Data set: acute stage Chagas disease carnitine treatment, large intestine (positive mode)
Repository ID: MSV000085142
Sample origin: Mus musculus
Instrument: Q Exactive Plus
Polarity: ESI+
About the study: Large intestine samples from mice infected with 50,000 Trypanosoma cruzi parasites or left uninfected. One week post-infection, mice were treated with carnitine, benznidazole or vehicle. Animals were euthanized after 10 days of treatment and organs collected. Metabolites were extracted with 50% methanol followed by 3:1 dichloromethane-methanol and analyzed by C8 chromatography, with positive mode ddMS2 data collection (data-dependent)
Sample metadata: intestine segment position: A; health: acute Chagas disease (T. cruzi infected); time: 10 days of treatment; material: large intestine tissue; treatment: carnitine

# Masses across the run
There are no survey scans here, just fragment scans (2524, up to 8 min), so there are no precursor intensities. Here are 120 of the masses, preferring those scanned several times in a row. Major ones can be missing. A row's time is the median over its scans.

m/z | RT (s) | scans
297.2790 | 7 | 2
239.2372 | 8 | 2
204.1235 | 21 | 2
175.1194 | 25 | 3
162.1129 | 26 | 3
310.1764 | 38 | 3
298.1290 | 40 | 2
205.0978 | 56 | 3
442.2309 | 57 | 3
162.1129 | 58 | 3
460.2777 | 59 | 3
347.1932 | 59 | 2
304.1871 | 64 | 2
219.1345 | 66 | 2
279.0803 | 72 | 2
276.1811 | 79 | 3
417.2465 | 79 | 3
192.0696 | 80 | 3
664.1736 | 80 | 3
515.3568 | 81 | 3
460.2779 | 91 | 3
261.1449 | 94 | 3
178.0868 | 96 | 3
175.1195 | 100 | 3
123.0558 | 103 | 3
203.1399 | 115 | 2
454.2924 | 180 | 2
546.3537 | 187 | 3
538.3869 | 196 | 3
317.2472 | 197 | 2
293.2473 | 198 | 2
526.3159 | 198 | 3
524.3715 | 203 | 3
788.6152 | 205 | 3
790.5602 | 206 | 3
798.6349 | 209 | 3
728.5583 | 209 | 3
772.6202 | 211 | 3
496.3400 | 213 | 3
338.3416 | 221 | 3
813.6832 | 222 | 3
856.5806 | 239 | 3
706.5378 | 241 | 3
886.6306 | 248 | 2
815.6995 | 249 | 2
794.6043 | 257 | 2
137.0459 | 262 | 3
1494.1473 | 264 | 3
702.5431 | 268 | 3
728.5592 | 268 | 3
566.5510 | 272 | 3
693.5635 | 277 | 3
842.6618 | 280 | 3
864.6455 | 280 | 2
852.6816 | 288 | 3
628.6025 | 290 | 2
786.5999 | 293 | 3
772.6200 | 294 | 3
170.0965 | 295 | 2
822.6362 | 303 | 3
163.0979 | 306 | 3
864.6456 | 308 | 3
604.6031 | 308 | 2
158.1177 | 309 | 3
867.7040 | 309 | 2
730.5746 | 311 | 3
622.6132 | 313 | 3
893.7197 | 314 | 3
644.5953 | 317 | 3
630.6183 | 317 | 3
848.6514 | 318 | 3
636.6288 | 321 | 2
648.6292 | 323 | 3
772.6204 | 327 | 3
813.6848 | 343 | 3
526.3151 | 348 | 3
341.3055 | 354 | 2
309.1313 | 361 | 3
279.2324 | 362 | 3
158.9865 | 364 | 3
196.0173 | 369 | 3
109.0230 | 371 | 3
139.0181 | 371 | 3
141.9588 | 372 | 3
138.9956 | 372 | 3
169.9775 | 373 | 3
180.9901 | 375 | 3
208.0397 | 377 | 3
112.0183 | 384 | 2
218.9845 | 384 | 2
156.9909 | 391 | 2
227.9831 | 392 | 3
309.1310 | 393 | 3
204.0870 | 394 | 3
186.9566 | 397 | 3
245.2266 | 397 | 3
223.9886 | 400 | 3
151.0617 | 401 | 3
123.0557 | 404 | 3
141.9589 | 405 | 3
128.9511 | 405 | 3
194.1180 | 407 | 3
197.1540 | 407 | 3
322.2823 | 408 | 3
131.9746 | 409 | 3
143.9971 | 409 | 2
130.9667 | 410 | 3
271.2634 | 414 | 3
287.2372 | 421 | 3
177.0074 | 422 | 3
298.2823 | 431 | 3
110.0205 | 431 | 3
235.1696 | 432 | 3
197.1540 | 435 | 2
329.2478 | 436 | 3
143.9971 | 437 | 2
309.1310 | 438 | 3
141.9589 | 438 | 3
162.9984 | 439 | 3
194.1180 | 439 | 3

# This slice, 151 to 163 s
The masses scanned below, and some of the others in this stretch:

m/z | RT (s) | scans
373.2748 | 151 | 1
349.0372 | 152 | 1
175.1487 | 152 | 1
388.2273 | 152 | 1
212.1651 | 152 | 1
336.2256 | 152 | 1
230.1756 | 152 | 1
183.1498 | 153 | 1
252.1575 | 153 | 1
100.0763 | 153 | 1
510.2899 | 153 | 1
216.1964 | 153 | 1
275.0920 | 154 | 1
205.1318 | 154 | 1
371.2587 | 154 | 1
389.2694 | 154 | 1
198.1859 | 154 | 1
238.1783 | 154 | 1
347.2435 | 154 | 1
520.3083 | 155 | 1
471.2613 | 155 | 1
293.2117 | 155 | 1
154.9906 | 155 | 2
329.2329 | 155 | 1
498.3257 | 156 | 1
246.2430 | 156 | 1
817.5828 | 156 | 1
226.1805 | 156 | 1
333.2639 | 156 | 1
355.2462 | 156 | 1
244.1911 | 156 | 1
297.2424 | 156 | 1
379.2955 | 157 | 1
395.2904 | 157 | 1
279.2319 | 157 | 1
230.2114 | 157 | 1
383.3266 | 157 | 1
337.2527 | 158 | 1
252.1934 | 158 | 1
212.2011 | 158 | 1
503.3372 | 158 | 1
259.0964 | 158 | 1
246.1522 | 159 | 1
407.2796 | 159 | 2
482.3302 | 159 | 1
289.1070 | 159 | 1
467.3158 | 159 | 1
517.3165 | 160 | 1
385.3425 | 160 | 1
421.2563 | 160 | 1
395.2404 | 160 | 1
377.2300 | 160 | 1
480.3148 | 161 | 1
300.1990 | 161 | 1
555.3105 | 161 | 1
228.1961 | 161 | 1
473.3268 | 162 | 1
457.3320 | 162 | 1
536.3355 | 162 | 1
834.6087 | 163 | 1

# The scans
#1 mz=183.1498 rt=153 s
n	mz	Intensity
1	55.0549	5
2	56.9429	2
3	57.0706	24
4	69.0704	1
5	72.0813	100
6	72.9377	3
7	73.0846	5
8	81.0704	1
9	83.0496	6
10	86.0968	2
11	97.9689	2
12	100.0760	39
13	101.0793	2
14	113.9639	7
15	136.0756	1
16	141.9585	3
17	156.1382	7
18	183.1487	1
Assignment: The ion is C10H19N2O+.
Peak assignments: 55.0549 C4H7+ | 57.0706 C4H9+ | 72.0813 C4H10N+ | 83.0496 C5H7O+ | 100.0760 C5H10NO+ (loss of C5H9N) | 156.1382 C9H18NO+ (loss of HCN) | 183.1487 precursor

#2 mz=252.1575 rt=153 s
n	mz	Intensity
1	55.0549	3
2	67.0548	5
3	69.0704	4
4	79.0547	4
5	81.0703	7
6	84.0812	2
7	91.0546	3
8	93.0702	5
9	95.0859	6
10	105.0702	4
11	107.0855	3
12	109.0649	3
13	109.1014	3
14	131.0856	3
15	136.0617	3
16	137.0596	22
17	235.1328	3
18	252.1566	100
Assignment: Best ion formula, uncertain: C12H23NNaO3+. Another ion of the same compound would help confirm this.
Peak assignments: 55.0549 C4H7+ | 67.0548 C5H7+ | 69.0704 C5H9+ | 79.0547 C6H7+ | 81.0703 C6H9+ | 84.0812 C5H10N+ | 91.0546 C7H7+ | 93.0702 C7H9+ | 95.0859 C7H11+ | 105.0702 C8H9+ | 107.0855 C8H11+ | 109.0649 C7H9O+ | 109.1014 C8H13+ | 131.0856 C10H11+ | 137.0596 C8H9O2+ | 252.1566 precursor

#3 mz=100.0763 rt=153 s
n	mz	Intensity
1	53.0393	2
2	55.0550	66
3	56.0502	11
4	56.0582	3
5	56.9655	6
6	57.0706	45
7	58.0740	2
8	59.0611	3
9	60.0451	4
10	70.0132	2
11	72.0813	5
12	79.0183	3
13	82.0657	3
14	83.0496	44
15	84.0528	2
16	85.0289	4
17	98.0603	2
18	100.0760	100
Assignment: The ion is C5H10NO+.
Peak assignments: 55.0550 C4H7+ (loss of CH3NO) | 56.0502 C3H6N+ (loss of C2H4O) | 57.0706 C4H9+ (loss of HNCO) | 60.0451 C2H6NO+ (loss of C3H4) | 72.0813 C4H10N+ (loss of CO) | 82.0657 C5H8N+ (loss of H2O) | 83.0496 C5H7O+ (loss of NH3) | 100.0760 precursor

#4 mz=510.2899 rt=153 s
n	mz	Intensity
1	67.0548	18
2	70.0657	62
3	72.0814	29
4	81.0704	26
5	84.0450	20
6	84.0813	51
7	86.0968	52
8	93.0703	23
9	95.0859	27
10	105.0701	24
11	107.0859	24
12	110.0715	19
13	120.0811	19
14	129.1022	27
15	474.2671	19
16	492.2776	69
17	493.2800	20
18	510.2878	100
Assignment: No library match. Formula: undetermined. Small ions: 120.0811 C8H10N+, 110.0715 C5H8N3+, 107.0859 C8H11+, 105.0701 C8H9+, 95.0859 C7H11+, 93.0703 C7H9+, 86.0968 C5H12N+, 84.0813 C5H10N+, 84.0450 C4H6NO+, 81.0704 C6H9+, 72.0814 C4H10N+, 70.0657 C4H8N+, 67.0548 C5H7+. Often a marker: 120.0811 (phenylalanine immonium), 110.0715 (histidine immonium), 86.0968 (leucine or isoleucine immonium); isomers are possible.

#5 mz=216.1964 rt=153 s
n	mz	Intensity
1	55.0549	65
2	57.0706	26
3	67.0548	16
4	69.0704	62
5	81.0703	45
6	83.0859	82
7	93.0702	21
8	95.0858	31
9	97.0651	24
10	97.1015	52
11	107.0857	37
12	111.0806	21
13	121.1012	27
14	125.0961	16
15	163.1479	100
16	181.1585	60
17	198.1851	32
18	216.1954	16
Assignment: The ion is C12H26NO2+.
Peak assignments: 55.0549 C4H7+ | 57.0706 C4H9+ | 67.0548 C5H7+ | 69.0704 C5H9+ | 81.0703 C6H9+ | 83.0859 C6H11+ | 93.0702 C7H9+ | 95.0858 C7H11+ | 97.0651 C6H9O+ | 97.1015 C7H13+ | 107.0857 C8H11+ | 111.0806 C7H11O+ | 121.1012 C9H13+ | 163.1479 C12H19+ (loss of 2 H2O + NH3) | 181.1585 C12H21O+ (loss of H2O + NH3) | 198.1851 C12H24NO+ (loss of H2O) | 216.1954 precursor

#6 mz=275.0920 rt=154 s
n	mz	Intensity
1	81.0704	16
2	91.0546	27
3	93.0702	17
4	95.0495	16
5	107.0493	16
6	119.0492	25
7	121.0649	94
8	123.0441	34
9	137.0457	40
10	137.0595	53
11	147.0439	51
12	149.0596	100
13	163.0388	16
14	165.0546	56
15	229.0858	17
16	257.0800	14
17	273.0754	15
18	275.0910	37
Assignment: C15H15O5+; most likely C15H14O5 as [M+H]+. No structure assigned.
Chance of each structure for C15H14O5 [M+H]+: 3'-Hydroxy-O-desmethylangolensin, CC(C(=O)c1ccc(O)c(O)c1O)c1ccc(O)cc1 (0.18) | 5'-Hydroxy-O-desmethylangolensin, CC(C(=O)c1cc(O)c(O)cc1O)c1ccc(O)cc1 (0.17) | 6'-Hydroxy-O-desmethylangolensin, CC(C(=O)c1c(O)cc(O)cc1O)c1ccc(O)cc1 (0.05) | 2,5-dihydroxy-4-[1-(4-hydroxyphenyl)ethyl]benzoic acid, CC(c1ccc(O)cc1)c1cc(O)c(C(=O)O)cc1O (0.04) | other (0.56)
Peak assignments: 81.0704 C6H9+ | 91.0546 C7H7+ | 93.0702 C7H9+ | 95.0495 C6H7O+ | 107.0493 C7H7O+ | 119.0492 C8H7O+ | 121.0649 C8H9O+ | 123.0441 C7H7O2+ | 137.0457 C4H9O5+ | 137.0595 C8H9O2+ | 147.0439 C9H7O2+ | 149.0596 C9H9O2+ | 163.0388 C9H7O3+ | 165.0546 C9H9O3+ | 229.0858 C14H13O3+ (loss of CH2O2) | 275.0910 precursor

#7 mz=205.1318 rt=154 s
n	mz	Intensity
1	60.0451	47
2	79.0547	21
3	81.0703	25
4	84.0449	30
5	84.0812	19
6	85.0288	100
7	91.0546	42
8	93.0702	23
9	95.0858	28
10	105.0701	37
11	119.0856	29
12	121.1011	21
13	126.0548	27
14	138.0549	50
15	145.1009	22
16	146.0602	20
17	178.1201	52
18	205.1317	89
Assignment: Best ion formula, uncertain: C10H18N2NaO+. A better scan would help confirm this.
Peak assignments: 60.0451 C2H6NO+ | 79.0547 C6H7+ | 81.0703 C6H9+ | 84.0449 C4H6NO+ | 84.0812 C5H10N+ | 91.0546 C7H7+ | 93.0702 C7H9+ | 95.0858 C7H11+ | 105.0701 C8H9+ | 119.0856 C9H11+ | 121.1011 C9H13+ (loss of CH5N2NaO) | 178.1201 C9H17NNaO+ (loss of HCN) | 205.1317 precursor

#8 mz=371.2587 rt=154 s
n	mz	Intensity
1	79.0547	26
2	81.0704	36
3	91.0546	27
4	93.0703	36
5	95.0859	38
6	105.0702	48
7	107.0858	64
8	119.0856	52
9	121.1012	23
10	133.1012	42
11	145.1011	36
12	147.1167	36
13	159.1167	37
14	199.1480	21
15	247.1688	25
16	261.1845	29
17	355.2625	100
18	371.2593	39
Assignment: The ion is C24H35O3+. Possibly formed in the source.
Peak assignments: 79.0547 C6H7+ | 81.0704 C6H9+ | 91.0546 C7H7+ | 93.0703 C7H9+ | 95.0859 C7H11+ | 105.0702 C8H9+ | 107.0858 C8H11+ | 119.0856 C9H11+ | 121.1012 C9H13+ | 133.1012 C10H13+ | 145.1011 C11H13+ | 147.1167 C11H15+ | 159.1167 C12H15+ | 199.1480 C15H19+ | 247.1688 C16H23O2+ | 261.1845 C17H25O2+ | 371.2593 precursor

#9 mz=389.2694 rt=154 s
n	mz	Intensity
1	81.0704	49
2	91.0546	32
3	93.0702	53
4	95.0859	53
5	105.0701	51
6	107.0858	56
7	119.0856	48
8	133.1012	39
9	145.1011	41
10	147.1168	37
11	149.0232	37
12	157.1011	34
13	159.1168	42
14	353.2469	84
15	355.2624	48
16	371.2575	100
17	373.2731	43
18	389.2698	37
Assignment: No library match. Formula: undetermined. Small ions: 159.1168 C12H15+, 157.1011 C12H13+, 147.1168 C11H15+, 145.1011 C11H13+, 133.1012 C10H13+, 119.0856 C9H11+, 107.0858 C8H11+, 105.0701 C8H9+, 95.0859 C7H11+, 93.0702 C7H9+, 91.0546 C7H7+, 81.0704 C6H9+. Often a marker: 91.0546 (benzyl or tropylium); isomers are possible.

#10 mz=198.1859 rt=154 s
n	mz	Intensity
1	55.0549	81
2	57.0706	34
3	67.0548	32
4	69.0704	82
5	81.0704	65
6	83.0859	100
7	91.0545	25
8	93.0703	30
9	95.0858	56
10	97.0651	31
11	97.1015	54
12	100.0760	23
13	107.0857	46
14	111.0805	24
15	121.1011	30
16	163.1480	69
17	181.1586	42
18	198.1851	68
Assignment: The ion is C12H24NO+.
Peak assignments: 55.0549 C4H7+ | 57.0706 C4H9+ | 67.0548 C5H7+ | 69.0704 C5H9+ | 81.0704 C6H9+ | 83.0859 C6H11+ | 91.0545 C7H7+ | 93.0703 C7H9+ | 95.0858 C7H11+ | 97.0651 C6H9O+ | 97.1015 C7H13+ | 100.0760 C5H10NO+ (loss of C7H14) | 107.0857 C8H11+ | 111.0805 C7H11O+ (loss of C5H13N) | 121.1011 C9H13+ | 163.1480 C12H19+ (loss of H2O + NH3) | 181.1586 C12H21O+ (loss of NH3) | 198.1851 precursor

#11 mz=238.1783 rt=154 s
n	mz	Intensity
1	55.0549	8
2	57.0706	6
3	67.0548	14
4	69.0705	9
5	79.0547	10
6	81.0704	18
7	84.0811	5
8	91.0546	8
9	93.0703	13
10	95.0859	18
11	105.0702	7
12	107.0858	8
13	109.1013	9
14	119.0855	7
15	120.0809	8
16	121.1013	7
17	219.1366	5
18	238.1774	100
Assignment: The ion is C12H25NNaO2+. Another ion of the same compound would help confirm this.
Peak assignments: 55.0549 C4H7+ | 57.0706 C4H9+ | 67.0548 C5H7+ | 69.0705 C5H9+ | 79.0547 C6H7+ | 81.0704 C6H9+ | 84.0811 C5H10N+ | 91.0546 C7H7+ | 93.0703 C7H9+ | 95.0859 C7H11+ | 105.0702 C8H9+ | 107.0858 C8H11+ | 109.1013 C8H13+ | 119.0855 C9H11+ | 121.1013 C9H13+ | 238.1774 precursor

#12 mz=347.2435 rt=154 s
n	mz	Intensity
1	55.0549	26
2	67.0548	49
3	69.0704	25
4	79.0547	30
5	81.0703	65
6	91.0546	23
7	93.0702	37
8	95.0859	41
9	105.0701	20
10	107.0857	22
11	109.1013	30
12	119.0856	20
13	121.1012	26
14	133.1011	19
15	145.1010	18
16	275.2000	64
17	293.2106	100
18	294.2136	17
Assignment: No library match. Formula: undetermined. Small ions: 145.1010 C11H13+, 133.1011 C10H13+, 121.1012 C9H13+, 119.0856 C9H11+, 109.1013 C8H13+, 107.0857 C8H11+, 105.0701 C8H9+, 95.0859 C7H11+, 93.0702 C7H9+, 91.0546 C7H7+, 81.0703 C6H9+, 79.0547 C6H7+, 69.0704 C5H9+, 67.0548 C5H7+, 55.0549 C4H7+. Often a marker: 91.0546 (benzyl or tropylium); isomers are possible.

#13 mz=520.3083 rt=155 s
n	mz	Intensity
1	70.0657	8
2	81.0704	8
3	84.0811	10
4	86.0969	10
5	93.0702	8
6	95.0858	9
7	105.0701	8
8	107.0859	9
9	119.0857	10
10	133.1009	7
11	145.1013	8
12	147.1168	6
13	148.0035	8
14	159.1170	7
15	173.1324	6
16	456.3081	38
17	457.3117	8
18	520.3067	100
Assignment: [M+Na]+ of C27H47NO5S; best candidate, uncertain: CC(CCC(=O)NCCS(C)=O)C1CCC2C3C(O)CC4CC(O)CCC4(C)C3CC(O)C12C. Class: Steroids and steroid derivatives. Another ion of the same compound would help confirm this.
Peak assignments: 70.0657 C4H8N+ | 81.0704 C6H9+ | 84.0811 C5H10N+ | 86.0969 C5H12N+ | 93.0702 C7H9+ | 95.0858 C7H11+ | 105.0701 C8H9+ | 107.0859 C8H11+ | 119.0857 C9H11+ | 133.1009 C10H13+ | 145.1013 C11H13+ | 147.1168 C11H15+ | 159.1170 C12H15+ | 173.1324 C13H17+ | 456.3081 C26H43NNaO4+ (loss of CH4OS) | 520.3067 precursor

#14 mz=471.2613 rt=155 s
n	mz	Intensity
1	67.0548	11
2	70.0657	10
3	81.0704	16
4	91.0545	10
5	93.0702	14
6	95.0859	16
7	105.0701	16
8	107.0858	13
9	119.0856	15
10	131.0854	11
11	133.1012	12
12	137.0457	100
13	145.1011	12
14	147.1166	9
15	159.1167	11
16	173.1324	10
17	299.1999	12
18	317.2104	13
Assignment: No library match. Tentative formulas, best first: C25H35N4O5+ 0.16. Small ions: 173.1324 C13H17+, 159.1167 C12H15+, 147.1166 C11H15+, 145.1011 C11H13+, 133.1012 C10H13+, 131.0854 C10H11+, 119.0856 C9H11+, 107.0858 C8H11+, 105.0701 C8H9+, 95.0859 C7H11+, 93.0702 C7H9+, 91.0545 C7H7+, 81.0704 C6H9+, 70.0657 C4H8N+, 67.0548 C5H7+.

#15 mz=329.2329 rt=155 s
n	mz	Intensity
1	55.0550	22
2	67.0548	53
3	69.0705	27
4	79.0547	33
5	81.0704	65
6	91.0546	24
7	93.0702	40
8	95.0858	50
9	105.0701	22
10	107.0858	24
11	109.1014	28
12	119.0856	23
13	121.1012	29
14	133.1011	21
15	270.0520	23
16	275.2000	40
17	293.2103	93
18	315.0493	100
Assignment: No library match. Formula: undetermined. Small ions: 121.1012 C9H13+, 119.0856 C9H11+, 109.1014 C8H13+, 107.0858 C8H11+, 105.0701 C8H9+, 95.0858 C7H11+, 93.0702 C7H9+, 91.0546 C7H7+, 81.0704 C6H9+, 79.0547 C6H7+, 69.0705 C5H9+, 67.0548 C5H7+, 55.0550 C4H7+. Often a marker: 91.0546 (benzyl or tropylium); isomers are possible.

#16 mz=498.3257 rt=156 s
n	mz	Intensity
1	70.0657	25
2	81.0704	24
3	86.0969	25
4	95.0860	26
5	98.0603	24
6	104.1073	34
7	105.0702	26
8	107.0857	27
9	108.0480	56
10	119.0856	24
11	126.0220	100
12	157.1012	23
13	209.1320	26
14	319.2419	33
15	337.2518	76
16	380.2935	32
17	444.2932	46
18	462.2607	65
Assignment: Elutes with scan 13, and together they fit one molecule, C27H47NO5S, as [M+Na]+ there and [M+H]+ here. [M+H]+ of C27H47NO5S, probably CC(CCC(=O)NCCS(C)=O)C1CCC2C3C(O)CC4CC(O)CCC4(C)C3CC(O)C12C. Class: Steroids and steroid derivatives.
Chance of each structure for C27H47NO5S [M+H]+: CC(CCC(=O)NCCS(C)=O)C1CCC2C3C(O)CC4CC(O)CCC4(C)C3CC(O)C12C (0.70) | other (0.30)
Peak assignments: 70.0657 C4H8N+ | 81.0704 C6H9+ | 86.0969 C5H12N+ | 95.0860 C7H11+ | 98.0603 C5H8NO+ | 104.1073 C5H14NO+ | 105.0702 C8H9+ | 107.0857 C8H11+ | 108.0480 C3H10NOS+ | 119.0856 C9H11+ | 126.0220 C2H8NO3S+ | 157.1012 C12H13+ | 209.1320 C16H17+ | 319.2419 C24H31+ | 337.2518 C24H33O+ | 380.2935 C23H40O4+• | 444.2932 C27H42NO2S+ (loss of 3 H2O)

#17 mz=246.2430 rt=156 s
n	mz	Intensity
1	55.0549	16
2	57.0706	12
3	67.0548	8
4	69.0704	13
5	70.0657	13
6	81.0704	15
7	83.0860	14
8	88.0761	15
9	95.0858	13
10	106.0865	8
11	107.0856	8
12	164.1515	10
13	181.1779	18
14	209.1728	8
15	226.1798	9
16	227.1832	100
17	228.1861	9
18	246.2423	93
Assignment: C14H32NO2+; most likely C14H28O2 as [M+NH4]+. No structure assigned.

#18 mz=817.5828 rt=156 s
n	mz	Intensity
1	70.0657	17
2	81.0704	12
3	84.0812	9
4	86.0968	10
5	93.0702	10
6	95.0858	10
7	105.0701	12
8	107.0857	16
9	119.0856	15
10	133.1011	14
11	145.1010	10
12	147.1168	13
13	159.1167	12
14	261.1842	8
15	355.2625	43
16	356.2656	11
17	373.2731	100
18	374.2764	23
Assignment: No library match. Formula: undetermined. Small ions: 159.1167 C12H15+, 147.1168 C11H15+, 145.1010 C11H13+, 133.1011 C10H13+, 119.0856 C9H11+, 107.0857 C8H11+, 105.0701 C8H9+, 95.0858 C7H11+, 93.0702 C7H9+, 86.0968 C5H12N+, 84.0812 C5H10N+, 81.0704 C6H9+, 70.0657 C4H8N+. Often a marker: 70.0657 (proline immonium); isomers are possible.

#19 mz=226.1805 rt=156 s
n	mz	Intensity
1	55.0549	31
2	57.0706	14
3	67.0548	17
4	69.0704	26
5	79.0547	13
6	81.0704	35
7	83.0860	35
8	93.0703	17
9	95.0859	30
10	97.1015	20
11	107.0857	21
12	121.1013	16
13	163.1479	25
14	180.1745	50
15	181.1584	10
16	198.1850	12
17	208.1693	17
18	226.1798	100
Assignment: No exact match. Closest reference: FA 13:1;O2 ([M+H-H2O]+ 227.1642), shifted by -0.9840 (+HN -O). (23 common, 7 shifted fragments) Ion formula C13H24NO2+. Reads as O replaced by NH (such as acid to amide). The link is tentative.
Peak assignments: 55.0549 C4H7+ | 57.0706 C4H9+ | 67.0548 C5H7+ | 69.0704 C5H9+ | 79.0547 C6H7+ | 81.0704 C6H9+ | 83.0860 C6H11+ | 93.0703 C7H9+ | 95.0859 C7H11+ | 97.1015 C7H13+ | 107.0857 C8H11+ | 121.1013 C9H13+ | 163.1479 C12H19+ (loss of CH5NO2) | 180.1745 C12H22N+ (loss of CH2O2) | 181.1584 C12H21O+ (loss of CH3NO) | 226.1798 precursor

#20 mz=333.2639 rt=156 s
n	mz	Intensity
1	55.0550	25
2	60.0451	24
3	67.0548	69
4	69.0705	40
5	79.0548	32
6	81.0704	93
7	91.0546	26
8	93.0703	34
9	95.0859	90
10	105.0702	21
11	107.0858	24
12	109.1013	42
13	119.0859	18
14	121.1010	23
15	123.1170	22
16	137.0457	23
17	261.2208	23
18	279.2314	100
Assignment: C18H37O5+; most likely C18H36O5 as [M+H]+. No structure assigned.
Chance of each structure for C18H36O5 [M+H]+: CCCCCC(O)C(O)CC(O)CCCCCCCCC(=O)O (in silico) (0.05) | 9,10,13-trihydroxystearic acid, CCCCCC(O)CCC(O)C(O)CCCCCCCC(=O)O (0.04) | 9,12,13-trihydroxyoctadecanoic acid, CCCCCC(O)C(O)CCC(O)CCCCCCCC(=O)O (in silico) (0.03) | other (0.88)
Peak assignments: 55.0550 C4H7+ | 67.0548 C5H7+ | 69.0705 C5H9+ | 79.0548 C6H7+ | 81.0704 C6H9+ | 91.0546 C7H7+ | 93.0703 C7H9+ | 95.0859 C7H11+ | 105.0702 C8H9+ | 107.0858 C8H11+ | 109.1013 C8H13+ | 119.0859 C9H11+ | 121.1010 C9H13+ | 123.1170 C9H15+ | 137.0457 C4H9O5+ | 261.2208 C18H29O+ | 279.2314 C18H31O2+ (loss of 3 H2O)

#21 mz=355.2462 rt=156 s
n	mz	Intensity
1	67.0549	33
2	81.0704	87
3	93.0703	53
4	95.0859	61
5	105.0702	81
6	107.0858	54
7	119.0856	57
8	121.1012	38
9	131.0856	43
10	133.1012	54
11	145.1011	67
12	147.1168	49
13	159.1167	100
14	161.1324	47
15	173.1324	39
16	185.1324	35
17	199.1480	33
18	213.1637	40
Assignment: Appears at about the same time as scan 20, and together they fit one molecule, C18H36O5, as [M+H]+ there and [M+Na]+ here. Without that clue: Best ion formula, uncertain: C20H35O5+. A better scan would help confirm this.
Peak assignments: 67.0549 C5H7+ | 81.0704 C6H9+ | 93.0703 C7H9+ | 95.0859 C7H11+ | 105.0702 C8H9+ | 107.0858 C8H11+ | 119.0856 C9H11+ | 121.1012 C9H13+ | 131.0856 C10H11+ | 133.1012 C10H13+ | 145.1011 C11H13+ | 147.1168 C11H15+ | 159.1167 C12H15+ | 161.1324 C12H17+ | 173.1324 C13H17+ | 185.1324 C14H17+

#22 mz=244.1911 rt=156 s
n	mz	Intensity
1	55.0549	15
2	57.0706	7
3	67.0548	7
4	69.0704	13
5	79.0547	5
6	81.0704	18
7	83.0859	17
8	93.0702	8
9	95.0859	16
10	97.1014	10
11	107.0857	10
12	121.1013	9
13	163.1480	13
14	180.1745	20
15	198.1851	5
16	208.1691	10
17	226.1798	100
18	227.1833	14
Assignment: C13H26NO3+; most likely C13H25NO3 as [M+H]+. No structure assigned.
Chance of each structure for C13H25NO3 [M+H]+: 13-amino-13-oxotridecanoic acid, NC(=O)CCCCCCCCCCCC(=O)O (in silico) (0.21) | other (0.79)
Peak assignments: 55.0549 C4H7+ | 57.0706 C4H9+ | 67.0548 C5H7+ | 69.0704 C5H9+ | 79.0547 C6H7+ | 81.0704 C6H9+ | 83.0859 C6H11+ | 93.0702 C7H9+ | 95.0859 C7H11+ | 97.1014 C7H13+ | 107.0857 C8H11+ | 121.1013 C9H13+ | 163.1480 C12H19+ | 180.1745 C12H22N+ (loss of CH2O2 + H2O) | 198.1851 C12H24NO+ (loss of CH2O2) | 208.1691 C13H22NO+ (loss of 2 H2O) | 226.1798 C13H24NO2+ (loss of H2O)

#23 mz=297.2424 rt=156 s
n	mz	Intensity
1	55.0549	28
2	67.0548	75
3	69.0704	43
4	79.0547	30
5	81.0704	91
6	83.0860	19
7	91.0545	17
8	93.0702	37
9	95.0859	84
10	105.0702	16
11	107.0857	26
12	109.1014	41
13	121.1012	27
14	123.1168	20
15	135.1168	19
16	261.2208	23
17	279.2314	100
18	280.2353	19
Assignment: Elutes with scan 20, and the two masses fit one molecule, C18H36O5, as [M+H]+ there and [M+H-2H2O]+ here. That would make the ion C18H33O3+.
Peak assignments: 55.0549 C4H7+ | 67.0548 C5H7+ | 69.0704 C5H9+ | 79.0547 C6H7+ | 81.0704 C6H9+ | 83.0860 C6H11+ | 91.0545 C7H7+ | 93.0702 C7H9+ | 95.0859 C7H11+ | 105.0702 C8H9+ | 107.0857 C8H11+ | 109.1014 C8H13+ | 121.1012 C9H13+ | 123.1168 C9H15+ | 135.1168 C10H15+ | 261.2208 C18H29O+ (loss of 2 H2O) | 279.2314 C18H31O2+ (loss of H2O)

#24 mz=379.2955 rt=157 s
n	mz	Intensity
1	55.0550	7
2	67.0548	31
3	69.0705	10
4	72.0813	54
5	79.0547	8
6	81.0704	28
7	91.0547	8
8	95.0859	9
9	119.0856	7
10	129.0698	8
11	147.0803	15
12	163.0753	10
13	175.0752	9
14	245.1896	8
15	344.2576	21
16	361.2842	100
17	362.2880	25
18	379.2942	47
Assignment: Best ion formula, uncertain: C22H39N2O3+.
Peak assignments: 55.0550 C4H7+ | 67.0548 C5H7+ | 69.0705 C5H9+ | 72.0813 C4H10N+ | 79.0547 C6H7+ | 81.0704 C6H9+ | 91.0547 C7H7+ | 95.0859 C7H11+ | 119.0856 C9H11+ | 129.0698 C10H9+ | 147.0803 C10H11O+ | 163.0753 C10H11O2+ | 175.0752 C11H11O2+ | 245.1896 C17H25O+ | 344.2576 C22H34NO2+ (loss of H2O + NH3) | 361.2842 C22H37N2O2+ (loss of H2O) | 379.2942 precursor

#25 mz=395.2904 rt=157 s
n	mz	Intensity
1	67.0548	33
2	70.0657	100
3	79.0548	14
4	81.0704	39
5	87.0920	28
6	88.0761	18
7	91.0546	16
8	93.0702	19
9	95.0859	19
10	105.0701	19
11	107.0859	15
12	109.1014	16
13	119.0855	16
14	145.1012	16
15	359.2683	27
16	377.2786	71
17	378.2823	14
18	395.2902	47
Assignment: The ion is C22H39N2O4+.
Peak assignments: 67.0548 C5H7+ | 70.0657 C4H8N+ | 79.0548 C6H7+ | 81.0704 C6H9+ | 87.0920 C4H11N2+ | 88.0761 C4H10NO+ | 91.0546 C7H7+ | 93.0702 C7H9+ | 95.0859 C7H11+ | 105.0701 C8H9+ | 107.0859 C8H11+ | 109.1014 C8H13+ | 119.0855 C9H11+ | 145.1012 C11H13+ | 359.2683 C22H35N2O2+ (loss of 2 H2O) | 395.2902 precursor

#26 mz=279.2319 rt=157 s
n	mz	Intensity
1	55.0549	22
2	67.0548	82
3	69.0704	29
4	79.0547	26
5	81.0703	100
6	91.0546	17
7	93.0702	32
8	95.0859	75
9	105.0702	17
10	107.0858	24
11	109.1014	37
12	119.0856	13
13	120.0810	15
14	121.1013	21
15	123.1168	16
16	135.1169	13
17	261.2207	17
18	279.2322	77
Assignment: Formula only (level 4): ion C18H31O2+; adduct uncertain.
Peak assignments: 55.0549 C4H7+ | 67.0548 C5H7+ | 69.0704 C5H9+ | 79.0547 C6H7+ | 81.0703 C6H9+ | 91.0546 C7H7+ | 93.0702 C7H9+ | 95.0859 C7H11+ | 105.0702 C8H9+ | 107.0858 C8H11+ | 109.1014 C8H13+ | 119.0856 C9H11+ | 121.1013 C9H13+ | 123.1168 C9H15+ | 135.1169 C10H15+ | 261.2207 C18H29O+ (loss of H2O) | 279.2322 precursor

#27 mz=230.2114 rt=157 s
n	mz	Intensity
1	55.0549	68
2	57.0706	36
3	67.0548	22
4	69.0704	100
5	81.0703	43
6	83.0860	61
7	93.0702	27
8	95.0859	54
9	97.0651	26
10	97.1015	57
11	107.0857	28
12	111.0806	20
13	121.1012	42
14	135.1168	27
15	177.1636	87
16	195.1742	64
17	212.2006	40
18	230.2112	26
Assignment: C13H28NO2+; most likely C13H27NO2 as [M+H]+. No structure assigned. Class: Fatty Acyls.
Chance of each structure for C13H27NO2 [M+H]+: NC(=O)CCCCCCCCCCCCO (in silico) (0.07) | 13-amino-tridecanoic acid, NCCCCCCCCCCCCC(=O)O (0.05) | 12-aminotridecanoic acid, CC(N)CCCCCCCCCCC(=O)O (0.05) | other (0.83)
Peak assignments: 55.0549 C4H7+ | 57.0706 C4H9+ | 67.0548 C5H7+ | 69.0704 C5H9+ | 81.0703 C6H9+ | 83.0860 C6H11+ | 93.0702 C7H9+ | 95.0859 C7H11+ | 97.0651 C6H9O+ | 97.1015 C7H13+ | 107.0857 C8H11+ | 111.0806 C7H11O+ | 121.1012 C9H13+ | 135.1168 C10H15+ | 177.1636 C13H21+ (loss of 2 H2O + NH3) | 195.1742 C13H23O+ (loss of H2O + NH3) | 212.2006 C13H26NO+ (loss of H2O) | 230.2112 precursor

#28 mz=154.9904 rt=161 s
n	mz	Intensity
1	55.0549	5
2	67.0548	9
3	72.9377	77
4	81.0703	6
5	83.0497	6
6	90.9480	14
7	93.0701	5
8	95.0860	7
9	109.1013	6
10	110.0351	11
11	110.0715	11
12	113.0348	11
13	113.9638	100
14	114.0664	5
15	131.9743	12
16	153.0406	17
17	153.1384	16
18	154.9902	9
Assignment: Likely iron adduct ion: FeC4H7N2O+.

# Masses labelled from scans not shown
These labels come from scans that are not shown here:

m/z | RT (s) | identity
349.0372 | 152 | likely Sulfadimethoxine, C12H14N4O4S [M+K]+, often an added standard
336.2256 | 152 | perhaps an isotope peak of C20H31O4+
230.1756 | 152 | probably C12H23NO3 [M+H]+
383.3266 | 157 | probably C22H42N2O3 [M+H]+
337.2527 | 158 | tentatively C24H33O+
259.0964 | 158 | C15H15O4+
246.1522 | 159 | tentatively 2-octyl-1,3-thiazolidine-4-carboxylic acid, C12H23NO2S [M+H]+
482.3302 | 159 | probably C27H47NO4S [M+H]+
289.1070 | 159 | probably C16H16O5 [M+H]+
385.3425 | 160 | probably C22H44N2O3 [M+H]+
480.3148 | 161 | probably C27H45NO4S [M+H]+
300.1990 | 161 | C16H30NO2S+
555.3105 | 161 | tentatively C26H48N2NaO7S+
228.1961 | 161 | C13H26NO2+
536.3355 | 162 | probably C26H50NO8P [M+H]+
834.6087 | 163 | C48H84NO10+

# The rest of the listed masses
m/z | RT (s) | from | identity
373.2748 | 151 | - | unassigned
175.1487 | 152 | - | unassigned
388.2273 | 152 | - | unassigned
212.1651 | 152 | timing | probably [M+H-H2O]+ of the molecule that gives 230.1756 (C12H23NO3)
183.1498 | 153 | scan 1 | C10H19N2O+
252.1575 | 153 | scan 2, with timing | probably [M+Na]+ of the molecule that gives 230.1756 (C12H23NO3)
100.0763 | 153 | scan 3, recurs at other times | C5H10NO+ (perhaps background, or a peak's tail)
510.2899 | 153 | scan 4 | unassigned
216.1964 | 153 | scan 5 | C12H26NO2+
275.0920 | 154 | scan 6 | probably C15H14O5 [M+H]+
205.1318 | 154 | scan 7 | tentatively C10H18N2NaO+
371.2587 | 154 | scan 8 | C24H35O3+
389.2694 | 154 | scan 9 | unassigned
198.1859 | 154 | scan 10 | C12H24NO+
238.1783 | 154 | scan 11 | probably C12H25NNaO2+
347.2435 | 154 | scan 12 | unassigned
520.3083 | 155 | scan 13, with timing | probably [M+Na]+ of the molecule that gives 498.3257 (C27H47NO5S)
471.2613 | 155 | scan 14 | unassigned
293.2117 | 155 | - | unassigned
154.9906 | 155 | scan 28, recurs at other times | probably an iron adduct ion (perhaps background, or a peak's tail)
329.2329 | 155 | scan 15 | unassigned
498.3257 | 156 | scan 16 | likely CC(CCC(=O)NCCS(C)=O)C1CCC2C3C(O)CC4CC(O)CCC4(C)C3CC(O)C12C, C27H47NO5S [M+H]+
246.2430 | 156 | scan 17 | probably C14H28O2 [M+NH4]+
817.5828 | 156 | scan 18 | unassigned
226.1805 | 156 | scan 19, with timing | probably [M+H-H2O]+ of the molecule that gives 244.1911 (C13H25NO3)
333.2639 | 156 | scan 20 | probably C18H36O5 [M+H]+
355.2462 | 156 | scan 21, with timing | tentatively C20H35O5+, though it may just be [M+Na]+ of the molecule that gives 333.2639 (C18H36O5)
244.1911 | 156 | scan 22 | probably C13H25NO3 [M+H]+
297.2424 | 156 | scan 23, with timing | probably [M+H-2H2O]+ of the molecule that gives 333.2639 (C18H36O5)
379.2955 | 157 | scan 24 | tentatively C22H39N2O3+
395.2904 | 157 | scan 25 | C22H39N2O4+
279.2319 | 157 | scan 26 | C18H31O2+
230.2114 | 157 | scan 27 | probably C13H27NO2 [M+H]+
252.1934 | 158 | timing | probably [M+Na]+ of the molecule that gives 230.2114 (C13H27NO2)
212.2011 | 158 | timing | probably [M+H-H2O]+ of the molecule that gives 230.2114 (C13H27NO2)
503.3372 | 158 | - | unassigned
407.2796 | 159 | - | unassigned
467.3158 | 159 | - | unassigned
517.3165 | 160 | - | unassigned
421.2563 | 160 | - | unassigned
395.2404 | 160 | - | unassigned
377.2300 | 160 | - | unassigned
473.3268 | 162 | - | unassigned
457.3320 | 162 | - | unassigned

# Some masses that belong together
- At 152 s, 3 masses probably come from one molecule, C12H23NO3: 230.1756 [M+H]+, 252.1575 [M+Na]+ and 212.1651 [M+H-H2O]+.
- At 156 s, 2 masses probably come from one molecule, likely CC(CCC(=O)NCCS(C)=O)C1CCC2C3C(O)CC4CC(O)CCC4(C)C3CC(O)C12C (C27H47NO5S): 498.3257 [M+H]+ and 520.3083 [M+Na]+.
- At 156 s, 2 masses probably come from one molecule, C18H36O5: 333.2639 [M+H]+ and 297.2424 [M+H-2H2O]+.
- At 156 s, 2 masses probably come from one molecule, C13H25NO3: 244.1911 [M+H]+ and 226.1805 [M+H-H2O]+.
- At 157 s, 3 masses probably come from one molecule, C13H27NO2: 230.2114 [M+H]+, 252.1934 [M+Na]+ and 212.2011 [M+H-H2O]+.